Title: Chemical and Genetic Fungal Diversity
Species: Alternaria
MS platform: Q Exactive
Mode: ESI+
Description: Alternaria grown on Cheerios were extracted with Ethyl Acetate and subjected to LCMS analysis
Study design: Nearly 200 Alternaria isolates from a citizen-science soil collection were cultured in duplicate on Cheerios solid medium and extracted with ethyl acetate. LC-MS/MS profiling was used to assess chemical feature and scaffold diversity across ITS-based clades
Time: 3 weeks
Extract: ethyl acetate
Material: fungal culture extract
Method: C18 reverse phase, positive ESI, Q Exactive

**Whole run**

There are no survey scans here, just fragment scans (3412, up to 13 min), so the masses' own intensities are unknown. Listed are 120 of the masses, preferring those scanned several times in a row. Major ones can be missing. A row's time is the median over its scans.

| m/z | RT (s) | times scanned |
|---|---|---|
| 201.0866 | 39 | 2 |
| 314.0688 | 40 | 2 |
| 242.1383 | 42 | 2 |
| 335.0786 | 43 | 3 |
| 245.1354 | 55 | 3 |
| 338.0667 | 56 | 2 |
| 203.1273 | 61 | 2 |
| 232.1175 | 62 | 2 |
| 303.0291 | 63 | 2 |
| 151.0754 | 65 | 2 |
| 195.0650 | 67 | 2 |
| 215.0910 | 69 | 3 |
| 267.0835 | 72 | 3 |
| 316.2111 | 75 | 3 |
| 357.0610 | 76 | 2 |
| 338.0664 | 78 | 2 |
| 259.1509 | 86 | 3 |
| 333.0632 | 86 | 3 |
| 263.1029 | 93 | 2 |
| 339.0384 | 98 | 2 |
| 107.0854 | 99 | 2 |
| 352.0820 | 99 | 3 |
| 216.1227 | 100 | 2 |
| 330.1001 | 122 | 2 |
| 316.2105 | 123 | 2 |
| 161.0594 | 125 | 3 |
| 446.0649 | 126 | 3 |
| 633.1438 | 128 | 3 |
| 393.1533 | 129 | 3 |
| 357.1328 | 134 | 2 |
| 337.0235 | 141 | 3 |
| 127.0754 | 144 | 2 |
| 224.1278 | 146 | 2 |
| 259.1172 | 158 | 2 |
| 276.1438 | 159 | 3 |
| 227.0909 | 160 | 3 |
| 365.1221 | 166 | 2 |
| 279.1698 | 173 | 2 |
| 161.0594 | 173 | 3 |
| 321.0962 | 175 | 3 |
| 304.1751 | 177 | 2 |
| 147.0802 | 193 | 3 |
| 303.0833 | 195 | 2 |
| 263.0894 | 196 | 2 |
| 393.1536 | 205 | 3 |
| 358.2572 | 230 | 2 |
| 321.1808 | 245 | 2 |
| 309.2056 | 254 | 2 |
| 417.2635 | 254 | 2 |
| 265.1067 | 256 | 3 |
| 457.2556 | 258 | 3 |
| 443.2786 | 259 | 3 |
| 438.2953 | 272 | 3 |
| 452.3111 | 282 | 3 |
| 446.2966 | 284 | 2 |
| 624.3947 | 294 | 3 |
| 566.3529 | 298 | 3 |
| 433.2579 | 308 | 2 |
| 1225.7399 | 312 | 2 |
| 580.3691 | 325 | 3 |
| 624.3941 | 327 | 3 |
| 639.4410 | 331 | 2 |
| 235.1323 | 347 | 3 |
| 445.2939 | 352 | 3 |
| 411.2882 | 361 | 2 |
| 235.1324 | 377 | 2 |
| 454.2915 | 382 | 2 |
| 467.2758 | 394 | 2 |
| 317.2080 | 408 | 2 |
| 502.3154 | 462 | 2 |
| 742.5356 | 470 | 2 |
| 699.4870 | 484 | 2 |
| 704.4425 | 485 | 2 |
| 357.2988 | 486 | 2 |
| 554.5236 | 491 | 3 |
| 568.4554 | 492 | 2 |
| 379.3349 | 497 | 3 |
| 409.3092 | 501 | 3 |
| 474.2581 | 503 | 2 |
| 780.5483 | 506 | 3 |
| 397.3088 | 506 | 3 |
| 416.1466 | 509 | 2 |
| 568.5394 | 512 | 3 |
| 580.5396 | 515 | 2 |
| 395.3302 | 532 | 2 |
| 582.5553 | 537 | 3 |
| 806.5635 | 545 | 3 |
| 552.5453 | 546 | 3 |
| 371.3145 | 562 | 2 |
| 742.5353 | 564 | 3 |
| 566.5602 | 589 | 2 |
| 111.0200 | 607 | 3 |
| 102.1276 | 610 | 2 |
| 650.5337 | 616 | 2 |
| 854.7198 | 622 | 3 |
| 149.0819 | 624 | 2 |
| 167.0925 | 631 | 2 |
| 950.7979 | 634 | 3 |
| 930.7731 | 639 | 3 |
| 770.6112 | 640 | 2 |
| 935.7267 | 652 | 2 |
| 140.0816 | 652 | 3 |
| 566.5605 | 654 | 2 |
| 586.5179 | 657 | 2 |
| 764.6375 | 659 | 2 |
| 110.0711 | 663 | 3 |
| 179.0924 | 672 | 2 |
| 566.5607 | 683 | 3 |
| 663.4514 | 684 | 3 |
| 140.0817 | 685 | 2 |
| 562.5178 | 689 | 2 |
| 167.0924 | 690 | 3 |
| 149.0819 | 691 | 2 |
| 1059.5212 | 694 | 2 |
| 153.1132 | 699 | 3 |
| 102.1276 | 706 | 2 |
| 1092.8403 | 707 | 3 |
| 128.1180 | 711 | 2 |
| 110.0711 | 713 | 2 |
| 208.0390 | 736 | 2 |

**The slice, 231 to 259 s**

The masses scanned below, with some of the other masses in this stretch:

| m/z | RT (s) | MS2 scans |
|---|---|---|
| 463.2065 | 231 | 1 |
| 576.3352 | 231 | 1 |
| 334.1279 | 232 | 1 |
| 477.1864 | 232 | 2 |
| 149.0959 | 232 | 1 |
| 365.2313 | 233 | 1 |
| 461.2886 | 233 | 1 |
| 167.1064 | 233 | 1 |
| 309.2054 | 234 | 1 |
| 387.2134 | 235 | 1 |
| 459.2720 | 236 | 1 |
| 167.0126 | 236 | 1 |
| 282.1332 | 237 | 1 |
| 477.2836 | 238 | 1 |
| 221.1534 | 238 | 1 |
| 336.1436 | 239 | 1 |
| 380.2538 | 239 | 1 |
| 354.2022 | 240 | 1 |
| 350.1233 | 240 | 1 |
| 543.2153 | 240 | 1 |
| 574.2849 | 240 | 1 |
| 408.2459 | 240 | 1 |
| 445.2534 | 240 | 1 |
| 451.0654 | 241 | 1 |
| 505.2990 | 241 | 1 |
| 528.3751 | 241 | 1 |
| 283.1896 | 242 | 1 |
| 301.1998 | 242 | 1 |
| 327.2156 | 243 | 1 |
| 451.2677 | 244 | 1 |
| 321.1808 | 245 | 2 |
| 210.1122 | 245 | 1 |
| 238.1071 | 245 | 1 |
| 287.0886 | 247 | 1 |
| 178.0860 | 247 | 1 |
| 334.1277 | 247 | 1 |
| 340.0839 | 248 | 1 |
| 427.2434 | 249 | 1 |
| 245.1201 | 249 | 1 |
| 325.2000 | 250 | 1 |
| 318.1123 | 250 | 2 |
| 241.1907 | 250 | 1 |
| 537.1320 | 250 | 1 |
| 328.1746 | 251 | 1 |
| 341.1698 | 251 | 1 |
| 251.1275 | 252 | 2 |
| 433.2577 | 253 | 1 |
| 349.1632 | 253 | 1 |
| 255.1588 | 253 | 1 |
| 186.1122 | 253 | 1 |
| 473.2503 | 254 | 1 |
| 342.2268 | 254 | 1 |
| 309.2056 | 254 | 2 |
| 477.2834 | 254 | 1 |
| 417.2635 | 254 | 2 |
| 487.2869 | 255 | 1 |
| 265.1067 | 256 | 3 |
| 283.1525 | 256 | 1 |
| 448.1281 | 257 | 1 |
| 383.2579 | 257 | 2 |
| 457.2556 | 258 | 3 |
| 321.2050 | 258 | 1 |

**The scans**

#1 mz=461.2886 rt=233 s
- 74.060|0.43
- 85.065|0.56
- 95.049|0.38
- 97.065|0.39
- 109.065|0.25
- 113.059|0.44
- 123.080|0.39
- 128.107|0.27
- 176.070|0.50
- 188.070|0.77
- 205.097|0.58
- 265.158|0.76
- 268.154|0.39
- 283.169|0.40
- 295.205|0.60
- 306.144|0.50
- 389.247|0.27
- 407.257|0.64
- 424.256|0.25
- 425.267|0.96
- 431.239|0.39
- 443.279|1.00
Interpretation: Mass differences fit H2O to 443.279, 2 H2O to 425.267, 3 H2O to 407.257. Small ions: 128.107 C7H14NO+, 123.080 C8H11O+, 113.059 C6H9O2+, 109.065 C7H9O+, 97.065 C6H9O+, 95.049 C6H7O+, 85.065 C5H9O+, 74.060 C3H8NO+.

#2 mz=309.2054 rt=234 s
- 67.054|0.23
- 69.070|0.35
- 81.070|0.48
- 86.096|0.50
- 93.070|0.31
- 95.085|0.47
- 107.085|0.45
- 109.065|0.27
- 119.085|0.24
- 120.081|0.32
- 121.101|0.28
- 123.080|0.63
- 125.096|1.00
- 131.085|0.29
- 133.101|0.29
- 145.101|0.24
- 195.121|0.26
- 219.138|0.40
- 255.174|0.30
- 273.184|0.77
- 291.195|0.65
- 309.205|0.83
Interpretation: Mass differences fit H2O to 291.195, 2 H2O to 273.184, 3 H2O to 255.174. Small ions: 145.101 C11H13+, 133.101 C10H13+, 131.085 C10H11+, 125.096 C8H13O+, 123.080 C8H11O+, 121.101 C9H13+, 120.081 C8H10N+, 119.085 C9H11+, 109.065 C7H9O+, 107.085 C8H11+, 95.085 C7H11+, 93.070 C7H9+, 86.096 C5H12N+, 81.070 C6H9+, 69.070 C5H9+, 67.054 C5H7+.

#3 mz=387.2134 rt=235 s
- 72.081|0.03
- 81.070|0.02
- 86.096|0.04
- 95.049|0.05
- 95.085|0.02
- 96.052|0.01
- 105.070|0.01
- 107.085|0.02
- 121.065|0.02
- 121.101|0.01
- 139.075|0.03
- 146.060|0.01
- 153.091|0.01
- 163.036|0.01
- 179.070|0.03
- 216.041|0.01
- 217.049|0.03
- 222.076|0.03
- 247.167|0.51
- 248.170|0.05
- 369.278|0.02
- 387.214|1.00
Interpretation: Ion C21H32NaO5+, likely [M+Na]+ of C21H32O5; structure open. This scan alone may not settle the call. (p = 0.82).
Peak formulas, by exact mass: 95.049 C6H7O+; 139.075 C8H11O2+; 179.070 C10H11O3+; 247.167 C14H24NaO2+; 387.214 C21H32NaO5+ precursor

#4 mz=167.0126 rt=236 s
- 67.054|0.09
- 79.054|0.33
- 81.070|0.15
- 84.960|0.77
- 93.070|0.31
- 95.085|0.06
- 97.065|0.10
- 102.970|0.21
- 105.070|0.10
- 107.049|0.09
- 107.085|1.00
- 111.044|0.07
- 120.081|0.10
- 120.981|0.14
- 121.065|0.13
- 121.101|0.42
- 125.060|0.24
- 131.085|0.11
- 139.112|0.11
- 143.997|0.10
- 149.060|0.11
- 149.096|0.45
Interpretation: Probably not a sample metabolite as such: calcium adduct ion, CaC5H7N2O2+. This scan alone may not settle the call. (p = 0.73)

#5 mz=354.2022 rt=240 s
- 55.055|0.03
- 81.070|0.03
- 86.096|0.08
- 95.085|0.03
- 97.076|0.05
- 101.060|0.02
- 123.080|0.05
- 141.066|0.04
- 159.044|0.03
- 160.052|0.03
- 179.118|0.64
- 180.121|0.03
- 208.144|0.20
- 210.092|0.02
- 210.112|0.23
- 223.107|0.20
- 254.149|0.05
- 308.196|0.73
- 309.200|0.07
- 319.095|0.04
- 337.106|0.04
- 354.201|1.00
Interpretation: Mass differences fit CH2O2 to 308.196, C6H10O4 to 208.144. Ranked ion formulas (unconfirmed): C17H28N3O5+ 0.55. If right, neutral C17H27N3O5, [M+H]+. Under C17H28N3O5+: fragment formulas: 308.196 C16H26N3O3+, 254.149 C12H20N3O3+, 223.107 C11H15N2O3+, 210.112 C11H16NO3+, 208.144 C11H18N3O+, 179.118 C10H15N2O+, 159.044 C10H7O2+, 141.066 C6H9N2O2+, 123.080 C8H11O+, 97.076 C5H9N2+, 86.096 C5H12N+.

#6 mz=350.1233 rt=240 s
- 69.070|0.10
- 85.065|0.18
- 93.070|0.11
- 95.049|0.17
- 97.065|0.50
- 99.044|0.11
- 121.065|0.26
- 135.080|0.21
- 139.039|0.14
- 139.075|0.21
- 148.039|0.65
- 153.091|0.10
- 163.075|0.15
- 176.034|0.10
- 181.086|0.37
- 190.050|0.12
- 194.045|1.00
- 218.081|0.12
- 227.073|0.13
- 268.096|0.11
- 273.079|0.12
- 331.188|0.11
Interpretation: Ion C17H20NO7+, likely [M+H]+ of C17H19NO7; structure open. This scan alone may not settle the call. (p = 0.82).
Peak formulas, by exact mass: 69.070 C5H9+; 85.065 C5H9O+; 93.070 C7H9+; 95.049 C6H7O+; 97.065 C6H9O+; 99.044 C5H7O2+; 121.065 C8H9O+; 135.080 C9H11O+; 139.039 C7H7O3+; 139.075 C8H11O2+; 148.039 C8H6NO2+; 153.091 C9H13O2+; 163.075 C10H11O2+; 176.034 C9H6NO3+; 181.086 C10H13O3+; 190.050 C10H8NO3+; 194.045 C9H8NO4+; 218.081 C12H12NO3+; 268.096 C16H14NO3+

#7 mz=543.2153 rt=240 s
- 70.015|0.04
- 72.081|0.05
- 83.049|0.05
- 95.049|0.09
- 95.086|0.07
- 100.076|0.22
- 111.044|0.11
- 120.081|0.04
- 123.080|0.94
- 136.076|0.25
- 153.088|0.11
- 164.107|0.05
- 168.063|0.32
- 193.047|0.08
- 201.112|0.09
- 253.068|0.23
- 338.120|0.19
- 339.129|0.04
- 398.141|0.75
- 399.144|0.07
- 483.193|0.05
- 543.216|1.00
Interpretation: Ion C22H36N2NaO12+, likely [M+Na]+ of C22H36N2O12; structure open. Another ion of the same compound would help confirm this. (p = 0.72).
Peak formulas, by exact mass: 72.081 C4H10N+; 83.049 C5H7O+; 95.049 C6H7O+; 95.086 C7H11+; 100.076 C5H10NO+; 111.044 C6H7O2+; 120.081 C8H10N+; 123.080 C8H11O+; 136.076 C8H10NO+; 153.088 C7H14NaO2+; 164.107 C10H14NO+; 168.063 C6H11NNaO3+; 193.047 C8H10NaO4+; 201.112 C10H17O4+; 253.068 C10H14NaO6+; 338.120 C14H21NNaO7+; 398.141 C16H25NNaO9+; 483.193 C20H32N2NaO10+; 543.216 C22H36N2NaO12+ precursor

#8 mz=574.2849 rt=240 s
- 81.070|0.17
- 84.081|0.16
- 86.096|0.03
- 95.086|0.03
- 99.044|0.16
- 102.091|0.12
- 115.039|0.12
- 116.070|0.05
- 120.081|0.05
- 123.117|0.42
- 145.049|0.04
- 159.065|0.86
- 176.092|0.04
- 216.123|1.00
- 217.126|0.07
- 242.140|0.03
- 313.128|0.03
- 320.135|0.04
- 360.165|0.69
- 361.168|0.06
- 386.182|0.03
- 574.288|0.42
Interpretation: Tentative composition C27H44NO12+. (p = 0.78).
Peak formulas, by exact mass: 81.070 C6H9+; 84.081 C5H10N+; 99.044 C5H7O2+; 102.091 C5H12NO+; 115.039 C5H7O3+; 116.070 C5H10NO2+; 120.081 C8H10N+; 123.117 C9H15+; 159.065 C7H11O4+; 216.123 C10H18NO4+; 360.165 C16H26NO8+; 574.288 C27H44NO12+ precursor

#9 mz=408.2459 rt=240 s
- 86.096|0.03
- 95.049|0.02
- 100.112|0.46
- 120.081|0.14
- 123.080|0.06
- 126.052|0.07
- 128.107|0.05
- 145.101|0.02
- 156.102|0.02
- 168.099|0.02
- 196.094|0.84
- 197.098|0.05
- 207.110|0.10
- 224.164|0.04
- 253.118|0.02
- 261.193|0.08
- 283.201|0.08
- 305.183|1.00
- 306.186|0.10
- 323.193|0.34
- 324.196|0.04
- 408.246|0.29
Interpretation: Ion C19H35N3NaO5+, likely [M+Na]+ of C19H35N3O5; structure open. (p = 0.93). Class: Carboxylic acids and derivatives.
Peak formulas, by exact mass: 100.112 C6H14N+; 120.081 C8H10N+; 123.080 C8H11O+; 126.052 C4H9NNaO2+; 128.107 C7H14NO+; 196.094 C8H15NNaO3+; 207.110 C9H16N2NaO2+; 224.164 C13H22NO2+; 261.193 C14H26N2NaO+; 283.201 C15H27N2O3+; 305.183 C15H26N2NaO3+; 323.193 C15H28N2NaO4+; 408.246 C19H35N3NaO5+ precursor

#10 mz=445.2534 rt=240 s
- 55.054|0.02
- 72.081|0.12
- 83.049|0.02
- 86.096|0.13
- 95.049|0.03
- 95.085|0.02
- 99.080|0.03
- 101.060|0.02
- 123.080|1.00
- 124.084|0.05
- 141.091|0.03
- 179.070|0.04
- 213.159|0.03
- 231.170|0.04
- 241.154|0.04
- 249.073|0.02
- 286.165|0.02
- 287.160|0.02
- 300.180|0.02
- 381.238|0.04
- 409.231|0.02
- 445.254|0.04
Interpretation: Tentative composition C21H37N2O8+. Another ion of the same compound would help confirm this. (p = 0.75).
Peak formulas, by exact mass: 72.081 C4H10N+; 86.096 C5H12N+; 123.080 C8H11O+; 179.070 C10H11O3+; 241.154 C12H21N2O3+; 445.254 C21H37N2O8+ precursor

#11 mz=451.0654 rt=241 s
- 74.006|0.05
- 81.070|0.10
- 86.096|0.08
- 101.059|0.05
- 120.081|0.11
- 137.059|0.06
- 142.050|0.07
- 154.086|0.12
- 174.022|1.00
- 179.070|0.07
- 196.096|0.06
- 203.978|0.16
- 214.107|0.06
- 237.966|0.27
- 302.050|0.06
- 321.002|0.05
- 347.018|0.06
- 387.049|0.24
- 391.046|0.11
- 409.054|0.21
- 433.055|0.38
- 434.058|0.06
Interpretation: Mass differences fit H2O to 433.055, C2H2O to 409.054, CH2O2 + H2O to 387.049. Small ions: 154.086 C8H12NO2+, 142.050 C6H8NO3+, 120.081 C8H10N+, 101.059 C5H9O2+, 86.096 C5H12N+, 81.070 C6H9+.

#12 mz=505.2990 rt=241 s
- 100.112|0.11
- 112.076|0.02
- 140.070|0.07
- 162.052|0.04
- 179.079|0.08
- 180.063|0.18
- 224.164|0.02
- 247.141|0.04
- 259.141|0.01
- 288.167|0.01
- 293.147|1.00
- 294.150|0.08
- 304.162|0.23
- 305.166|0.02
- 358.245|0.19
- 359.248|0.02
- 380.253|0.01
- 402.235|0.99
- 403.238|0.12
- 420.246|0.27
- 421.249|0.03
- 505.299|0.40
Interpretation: Ion C24H42N4NaO6+, likely [M+Na]+ of C24H42N4O6; structure open. (p = 0.84).
Ranked candidates for C24H42N4O6 [M+Na]+: CCC(C)C(NC(=O)C1CCCN1C(C)=O)C(=O)N(C)C(C(=O)N(C)C(C)C(=O)O)C(C)CC (in silico) (0.13); other (0.87)
Peak formulas, by exact mass: 100.112 C6H14N+; 140.070 C7H10NO2+; 179.079 C7H12N2NaO2+; 180.063 C7H11NNaO3+; 293.147 C13H22N2NaO4+; 304.162 C14H23N3NaO3+; 358.245 C19H33N3NaO2+; 402.235 C20H33N3NaO4+; 420.246 C20H35N3NaO5+; 505.299 C24H42N4NaO6+ precursor

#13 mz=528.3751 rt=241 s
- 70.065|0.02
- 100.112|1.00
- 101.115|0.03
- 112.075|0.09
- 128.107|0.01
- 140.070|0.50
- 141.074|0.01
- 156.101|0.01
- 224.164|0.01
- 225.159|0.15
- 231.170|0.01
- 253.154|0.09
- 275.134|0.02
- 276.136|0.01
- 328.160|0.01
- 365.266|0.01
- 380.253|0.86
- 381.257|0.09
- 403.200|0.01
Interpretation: Tentative composition C26H50N5O6+. (p = 0.58).
Peak formulas, by exact mass: 100.112 C6H14N+; 112.075 C6H10NO+; 140.070 C7H10NO2+; 225.159 C12H21N2O2+; 253.154 C13H21N2O3+; 380.253 C20H34N3O4+

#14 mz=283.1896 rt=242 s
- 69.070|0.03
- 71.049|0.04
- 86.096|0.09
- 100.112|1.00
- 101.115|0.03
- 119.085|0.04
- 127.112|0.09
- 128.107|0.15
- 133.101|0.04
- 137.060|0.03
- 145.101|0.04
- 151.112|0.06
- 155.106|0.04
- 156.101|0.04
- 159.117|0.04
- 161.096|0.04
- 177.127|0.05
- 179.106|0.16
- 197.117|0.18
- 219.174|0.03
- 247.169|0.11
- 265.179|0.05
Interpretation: The ion is C16H27O4+. This scan alone may not settle the call. Much of the strong signal is not assigned to this ion.

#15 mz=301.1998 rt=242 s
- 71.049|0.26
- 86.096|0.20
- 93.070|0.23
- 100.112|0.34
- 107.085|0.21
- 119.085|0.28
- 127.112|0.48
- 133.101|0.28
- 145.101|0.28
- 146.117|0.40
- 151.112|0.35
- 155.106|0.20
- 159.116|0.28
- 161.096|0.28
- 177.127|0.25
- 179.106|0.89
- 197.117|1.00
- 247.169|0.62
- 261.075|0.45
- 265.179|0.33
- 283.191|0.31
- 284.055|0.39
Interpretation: Mass differences fit 2 H2O to 265.179, 3 H2O to 247.169. Small ions: 159.116 C12H15+, 155.106 C9H15O2+, 151.112 C10H15O+, 145.101 C11H13+, 133.101 C10H13+, 127.112 C8H15O+, 119.085 C9H11+, 107.085 C8H11+, 100.112 C6H14N+, 93.070 C7H9+, 86.096 C5H12N+, 71.049 C4H7O+.

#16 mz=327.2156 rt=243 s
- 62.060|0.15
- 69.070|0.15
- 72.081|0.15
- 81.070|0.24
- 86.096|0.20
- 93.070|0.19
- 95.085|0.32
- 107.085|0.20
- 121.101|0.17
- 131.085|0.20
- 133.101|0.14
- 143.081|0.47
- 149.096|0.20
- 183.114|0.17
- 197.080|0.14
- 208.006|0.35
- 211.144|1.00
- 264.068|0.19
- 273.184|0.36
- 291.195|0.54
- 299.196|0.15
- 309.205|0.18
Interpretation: Mass differences fit H2O to 309.205, 2 H2O to 291.195, 3 H2O to 273.184. Small ions: 149.096 C10H13O+, 133.101 C10H13+, 131.085 C10H11+, 121.101 C9H13+, 107.085 C8H11+, 95.085 C7H11+, 93.070 C7H9+, 86.096 C5H12N+, 81.070 C6H9+, 72.081 C4H10N+, 69.070 C5H9+, 62.060 C2H8NO+.

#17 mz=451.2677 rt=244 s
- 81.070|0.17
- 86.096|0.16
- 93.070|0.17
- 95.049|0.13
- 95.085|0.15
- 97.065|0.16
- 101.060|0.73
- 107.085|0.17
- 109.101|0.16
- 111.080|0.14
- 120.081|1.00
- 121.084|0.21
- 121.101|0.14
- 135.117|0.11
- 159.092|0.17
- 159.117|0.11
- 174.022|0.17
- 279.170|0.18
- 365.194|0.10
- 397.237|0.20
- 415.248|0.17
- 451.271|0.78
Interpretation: Mass differences fit 3 H2O to 397.237. Small ions: 159.117 C12H15+, 159.092 C10H11N2+, 135.117 C10H15+, 121.101 C9H13+, 120.081 C8H10N+, 111.080 C7H11O+, 109.101 C8H13+, 107.085 C8H11+, 101.060 C5H9O2+, 97.065 C6H9O+, 95.085 C7H11+, 95.049 C6H7O+, 93.070 C7H9+, 86.096 C5H12N+, 81.070 C6H9+.

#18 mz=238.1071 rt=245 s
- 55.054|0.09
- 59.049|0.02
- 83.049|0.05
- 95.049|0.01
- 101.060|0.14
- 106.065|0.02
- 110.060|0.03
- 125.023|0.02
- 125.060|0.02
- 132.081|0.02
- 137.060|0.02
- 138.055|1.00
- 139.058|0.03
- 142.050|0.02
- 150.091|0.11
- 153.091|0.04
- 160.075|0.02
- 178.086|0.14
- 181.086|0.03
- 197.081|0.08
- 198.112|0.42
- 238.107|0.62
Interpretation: Ion C12H16NO4+, likely [M]+ of C12H16NO4; structure open. (p = 0.79).
Ranked candidates for C12H16NO4 [M]+: COC(=O)c1ccc[n+](CCCCC(=O)O)c1 (in silico) (0.12); other (0.88)
Peak formulas, by exact mass: 55.054 C4H7+; 83.049 C5H7O+; 101.060 C5H9O2+; 138.055 C7H8NO2+; 150.091 C9H12NO+; 153.091 C9H13O2+; 178.086 C10H12NO2+; 197.081 C10H13O4+; 238.107 C12H16NO4+ precursor

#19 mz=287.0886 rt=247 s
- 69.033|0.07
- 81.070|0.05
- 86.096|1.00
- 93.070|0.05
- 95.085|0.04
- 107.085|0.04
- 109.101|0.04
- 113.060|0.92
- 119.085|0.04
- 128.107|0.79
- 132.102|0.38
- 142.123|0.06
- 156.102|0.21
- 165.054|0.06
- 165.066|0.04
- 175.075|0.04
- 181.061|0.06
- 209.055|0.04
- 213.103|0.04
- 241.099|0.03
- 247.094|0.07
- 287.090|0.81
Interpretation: Small ions: 156.102 C8H14NO2+, 142.123 C8H16NO+, 132.102 C6H14NO2+, 128.107 C7H14NO+, 113.060 C6H9O2+, 86.096 C5H12N+, 81.070 C6H9+, 69.033 C4H5O+.

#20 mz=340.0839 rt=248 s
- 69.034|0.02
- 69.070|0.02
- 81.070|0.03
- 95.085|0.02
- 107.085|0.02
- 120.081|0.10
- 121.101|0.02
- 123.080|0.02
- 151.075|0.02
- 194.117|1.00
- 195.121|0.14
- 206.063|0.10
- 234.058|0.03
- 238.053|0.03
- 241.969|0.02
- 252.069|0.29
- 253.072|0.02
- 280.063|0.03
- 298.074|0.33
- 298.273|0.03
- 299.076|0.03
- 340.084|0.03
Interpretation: Tentative composition C15H18NO6S+. (p = 0.57).
Peak formulas, by exact mass: 120.081 C8H10N+; 194.117 C11H16NO2+; 206.063 C11H12NOS+; 252.069 C12H14NO3S+; 298.074 C13H16NO5S+; 340.084 C15H18NO6S+ precursor

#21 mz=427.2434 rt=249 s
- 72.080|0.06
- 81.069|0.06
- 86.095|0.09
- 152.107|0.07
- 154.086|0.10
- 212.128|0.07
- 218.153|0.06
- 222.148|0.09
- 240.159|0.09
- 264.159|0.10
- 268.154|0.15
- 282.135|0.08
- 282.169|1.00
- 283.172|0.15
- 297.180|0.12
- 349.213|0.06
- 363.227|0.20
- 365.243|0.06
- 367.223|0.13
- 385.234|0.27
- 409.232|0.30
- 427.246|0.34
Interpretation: Ion C21H35N2O7+, likely [M+H]+ of C21H34N2O7; structure open. (p = 0.94). Class: Carboxylic acids and derivatives.
Peak formulas, by exact mass: 152.107 C9H14NO+; 154.086 C8H12NO2+; 212.128 C11H18NO3+; 218.153 C14H20NO+; 222.148 C13H20NO2+; 240.159 C13H22NO3+; 264.159 C15H22NO3+; 268.154 C14H22NO4+; 282.169 C15H24NO4+; 297.180 C15H25N2O4+; 349.213 C19H29N2O4+; 363.227 C20H31N2O4+; 365.243 C20H33N2O4+; 367.223 C19H31N2O5+; 385.234 C19H33N2O6+; 409.232 C21H33N2O6+; 427.246 C21H35N2O7+ precursor

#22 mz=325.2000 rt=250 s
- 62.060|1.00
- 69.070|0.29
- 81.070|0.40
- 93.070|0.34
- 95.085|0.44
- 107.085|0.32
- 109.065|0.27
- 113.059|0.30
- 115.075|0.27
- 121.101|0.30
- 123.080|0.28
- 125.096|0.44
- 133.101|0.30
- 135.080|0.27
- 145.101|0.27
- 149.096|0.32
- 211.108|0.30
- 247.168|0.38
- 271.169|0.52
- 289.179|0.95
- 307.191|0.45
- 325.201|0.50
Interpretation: Mass differences fit 2 H2O to 289.179, 3 H2O to 271.169. Small ions: 149.096 C10H13O+, 145.101 C11H13+, 135.080 C9H11O+, 133.101 C10H13+, 125.096 C8H13O+, 123.080 C8H11O+, 121.101 C9H13+, 115.075 C6H11O2+, 113.059 C6H9O2+, 109.065 C7H9O+, 107.085 C8H11+, 95.085 C7H11+, 93.070 C7H9+, 81.070 C6H9+, 69.070 C5H9+, 62.060 C2H8NO+.

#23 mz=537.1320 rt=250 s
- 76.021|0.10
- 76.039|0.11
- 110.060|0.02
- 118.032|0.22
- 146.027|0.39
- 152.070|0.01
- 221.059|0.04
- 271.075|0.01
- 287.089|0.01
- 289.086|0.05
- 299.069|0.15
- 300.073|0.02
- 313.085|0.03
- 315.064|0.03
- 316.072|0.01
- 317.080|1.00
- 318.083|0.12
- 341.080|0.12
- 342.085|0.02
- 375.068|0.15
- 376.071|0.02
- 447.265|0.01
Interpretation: Tentative composition C27H25N2O8S+. (p = 0.51).
Peak formulas, by exact mass: 76.021 C2H6NS+; 76.039 C2H6NO2+; 118.032 C4H8NOS+; 146.027 C5H8NO2S+; 375.068 C22H15O4S+

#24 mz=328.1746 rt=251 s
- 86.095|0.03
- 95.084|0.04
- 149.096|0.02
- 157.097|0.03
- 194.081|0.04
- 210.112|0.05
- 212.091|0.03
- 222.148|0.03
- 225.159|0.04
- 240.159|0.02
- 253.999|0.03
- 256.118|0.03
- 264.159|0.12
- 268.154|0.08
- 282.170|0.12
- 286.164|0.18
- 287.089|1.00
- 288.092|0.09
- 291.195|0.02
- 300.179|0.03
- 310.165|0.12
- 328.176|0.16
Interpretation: Tentative composition C16H26NO6+. Much of the strong signal is not assigned to this ion.

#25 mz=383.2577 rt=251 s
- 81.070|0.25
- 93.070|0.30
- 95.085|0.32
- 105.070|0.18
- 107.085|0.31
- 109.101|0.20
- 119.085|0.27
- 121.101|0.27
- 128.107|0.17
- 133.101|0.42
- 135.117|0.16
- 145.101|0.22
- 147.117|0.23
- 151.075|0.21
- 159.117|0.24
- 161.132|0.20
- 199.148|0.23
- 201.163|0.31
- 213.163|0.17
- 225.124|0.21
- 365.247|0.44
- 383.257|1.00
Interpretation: Mass differences fit H2O to 365.247. Small ions: 161.132 C12H17+, 159.117 C12H15+, 147.117 C11H15+, 145.101 C11H13+, 135.117 C10H15+, 133.101 C10H13+, 128.107 C7H14NO+, 121.101 C9H13+, 119.085 C9H11+, 109.101 C8H13+, 107.085 C8H11+, 105.070 C8H9+, 95.085 C7H11+, 93.070 C7H9+, 81.070 C6H9+.

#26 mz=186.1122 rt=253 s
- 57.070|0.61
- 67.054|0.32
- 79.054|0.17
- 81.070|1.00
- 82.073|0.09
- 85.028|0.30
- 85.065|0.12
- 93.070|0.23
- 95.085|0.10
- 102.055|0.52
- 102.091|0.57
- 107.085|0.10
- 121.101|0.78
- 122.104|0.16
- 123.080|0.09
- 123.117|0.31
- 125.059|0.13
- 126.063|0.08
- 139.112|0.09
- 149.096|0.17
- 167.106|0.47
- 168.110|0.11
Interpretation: Ion C9H16NO3+, likely [M+H]+ of C9H15NO3; structure open. (p = 0.81).
Ranked candidates for C9H15NO3 [M+H]+: CC(=O)CC(=O)NC(=O)CC(C)C (in silico) (0.07); 2-methyl-N-(3-oxobutanoyl)butanamide, CCC(C)C(=O)NC(=O)CC(C)=O (0.06); N-(3-oxobutanoyl)pentanamide, CCCCC(=O)NC(=O)CC(C)=O (0.04); other (0.83)
Peak formulas, by exact mass: 57.070 C4H9+; 67.054 C5H7+; 79.054 C6H7+; 81.070 C6H9+; 85.028 C4H5O2+; 85.065 C5H9O+; 93.070 C7H9+; 95.085 C7H11+; 102.055 C4H8NO2+; 102.091 C5H12NO+; 107.085 C8H11+; 123.080 C8H11O+; 125.059 C7H9O2+

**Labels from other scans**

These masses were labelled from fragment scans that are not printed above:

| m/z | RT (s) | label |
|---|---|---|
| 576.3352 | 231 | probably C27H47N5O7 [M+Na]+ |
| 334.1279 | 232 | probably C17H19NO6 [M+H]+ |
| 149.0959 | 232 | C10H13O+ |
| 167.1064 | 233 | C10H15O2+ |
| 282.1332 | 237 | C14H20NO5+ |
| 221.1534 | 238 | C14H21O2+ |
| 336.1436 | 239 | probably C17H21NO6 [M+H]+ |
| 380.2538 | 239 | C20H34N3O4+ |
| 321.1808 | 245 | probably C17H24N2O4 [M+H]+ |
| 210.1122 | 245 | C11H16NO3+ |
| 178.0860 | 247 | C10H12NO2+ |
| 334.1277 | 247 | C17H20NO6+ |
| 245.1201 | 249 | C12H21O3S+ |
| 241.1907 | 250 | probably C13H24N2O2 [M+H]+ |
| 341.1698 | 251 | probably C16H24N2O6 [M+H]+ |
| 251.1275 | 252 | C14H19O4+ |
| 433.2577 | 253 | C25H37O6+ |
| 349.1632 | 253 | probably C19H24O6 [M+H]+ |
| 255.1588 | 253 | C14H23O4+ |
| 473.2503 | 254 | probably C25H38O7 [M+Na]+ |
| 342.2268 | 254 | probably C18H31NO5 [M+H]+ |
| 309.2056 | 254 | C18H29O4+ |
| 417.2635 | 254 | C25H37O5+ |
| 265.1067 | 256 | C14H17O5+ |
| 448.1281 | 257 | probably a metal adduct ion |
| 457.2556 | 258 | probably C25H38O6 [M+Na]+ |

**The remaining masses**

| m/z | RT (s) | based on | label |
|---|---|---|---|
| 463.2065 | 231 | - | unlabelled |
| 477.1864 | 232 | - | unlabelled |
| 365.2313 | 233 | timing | probably [M+H]+ of the molecule that gives 387.2134 (C21H32O5) |
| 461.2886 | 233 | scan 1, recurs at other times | unlabelled (perhaps background, or a peak's tail) |
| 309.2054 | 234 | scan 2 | unlabelled |
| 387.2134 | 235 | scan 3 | probably C21H32O5 [M+Na]+ |
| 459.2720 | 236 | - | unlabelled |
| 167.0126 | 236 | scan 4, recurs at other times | probably a calcium adduct ion (perhaps background, or a peak's tail) |
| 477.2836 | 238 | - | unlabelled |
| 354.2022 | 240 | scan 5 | unlabelled |
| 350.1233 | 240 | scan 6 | probably C17H19NO7 [M+H]+ |
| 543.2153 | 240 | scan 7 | probably C22H36N2O12 [M+Na]+ |
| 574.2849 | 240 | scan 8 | tentatively C27H44NO12+ |
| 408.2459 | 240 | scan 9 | probably C19H35N3O5 [M+Na]+ |
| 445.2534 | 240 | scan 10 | tentatively C21H37N2O8+ |
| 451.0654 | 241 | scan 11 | unlabelled |
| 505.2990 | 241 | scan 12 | probably C24H42N4O6 [M+Na]+ |
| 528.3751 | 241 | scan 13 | tentatively C26H50N5O6+ |
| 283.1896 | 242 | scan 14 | probably C16H27O4+ (the spectrum may be mixed) |
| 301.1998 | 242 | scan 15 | unlabelled |
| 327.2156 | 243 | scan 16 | unlabelled |
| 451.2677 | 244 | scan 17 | unlabelled |
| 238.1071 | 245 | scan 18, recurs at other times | probably C12H16NO4 [M]+ (perhaps background, or a peak's tail) |
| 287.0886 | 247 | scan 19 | unlabelled |
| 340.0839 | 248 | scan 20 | tentatively C15H18NO6S+ |
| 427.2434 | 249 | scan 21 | probably C21H34N2O7 [M+H]+ |
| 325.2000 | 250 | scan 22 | unlabelled |
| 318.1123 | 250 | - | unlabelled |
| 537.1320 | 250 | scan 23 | tentatively C27H25N2O8S+ |
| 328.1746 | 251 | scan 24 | tentatively C16H26NO6+ (the spectrum may be mixed) |
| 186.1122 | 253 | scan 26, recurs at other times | probably C9H15NO3 [M+H]+ (perhaps background, or a peak's tail) |
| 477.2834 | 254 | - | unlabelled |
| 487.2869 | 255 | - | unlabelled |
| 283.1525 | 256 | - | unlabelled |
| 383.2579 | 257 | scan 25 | unlabelled |
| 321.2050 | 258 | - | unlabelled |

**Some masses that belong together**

- At 235 s, 2 masses probably come from one molecule, C21H32O5: 387.2134 [M+Na]+ and 365.2313 [M+H]+.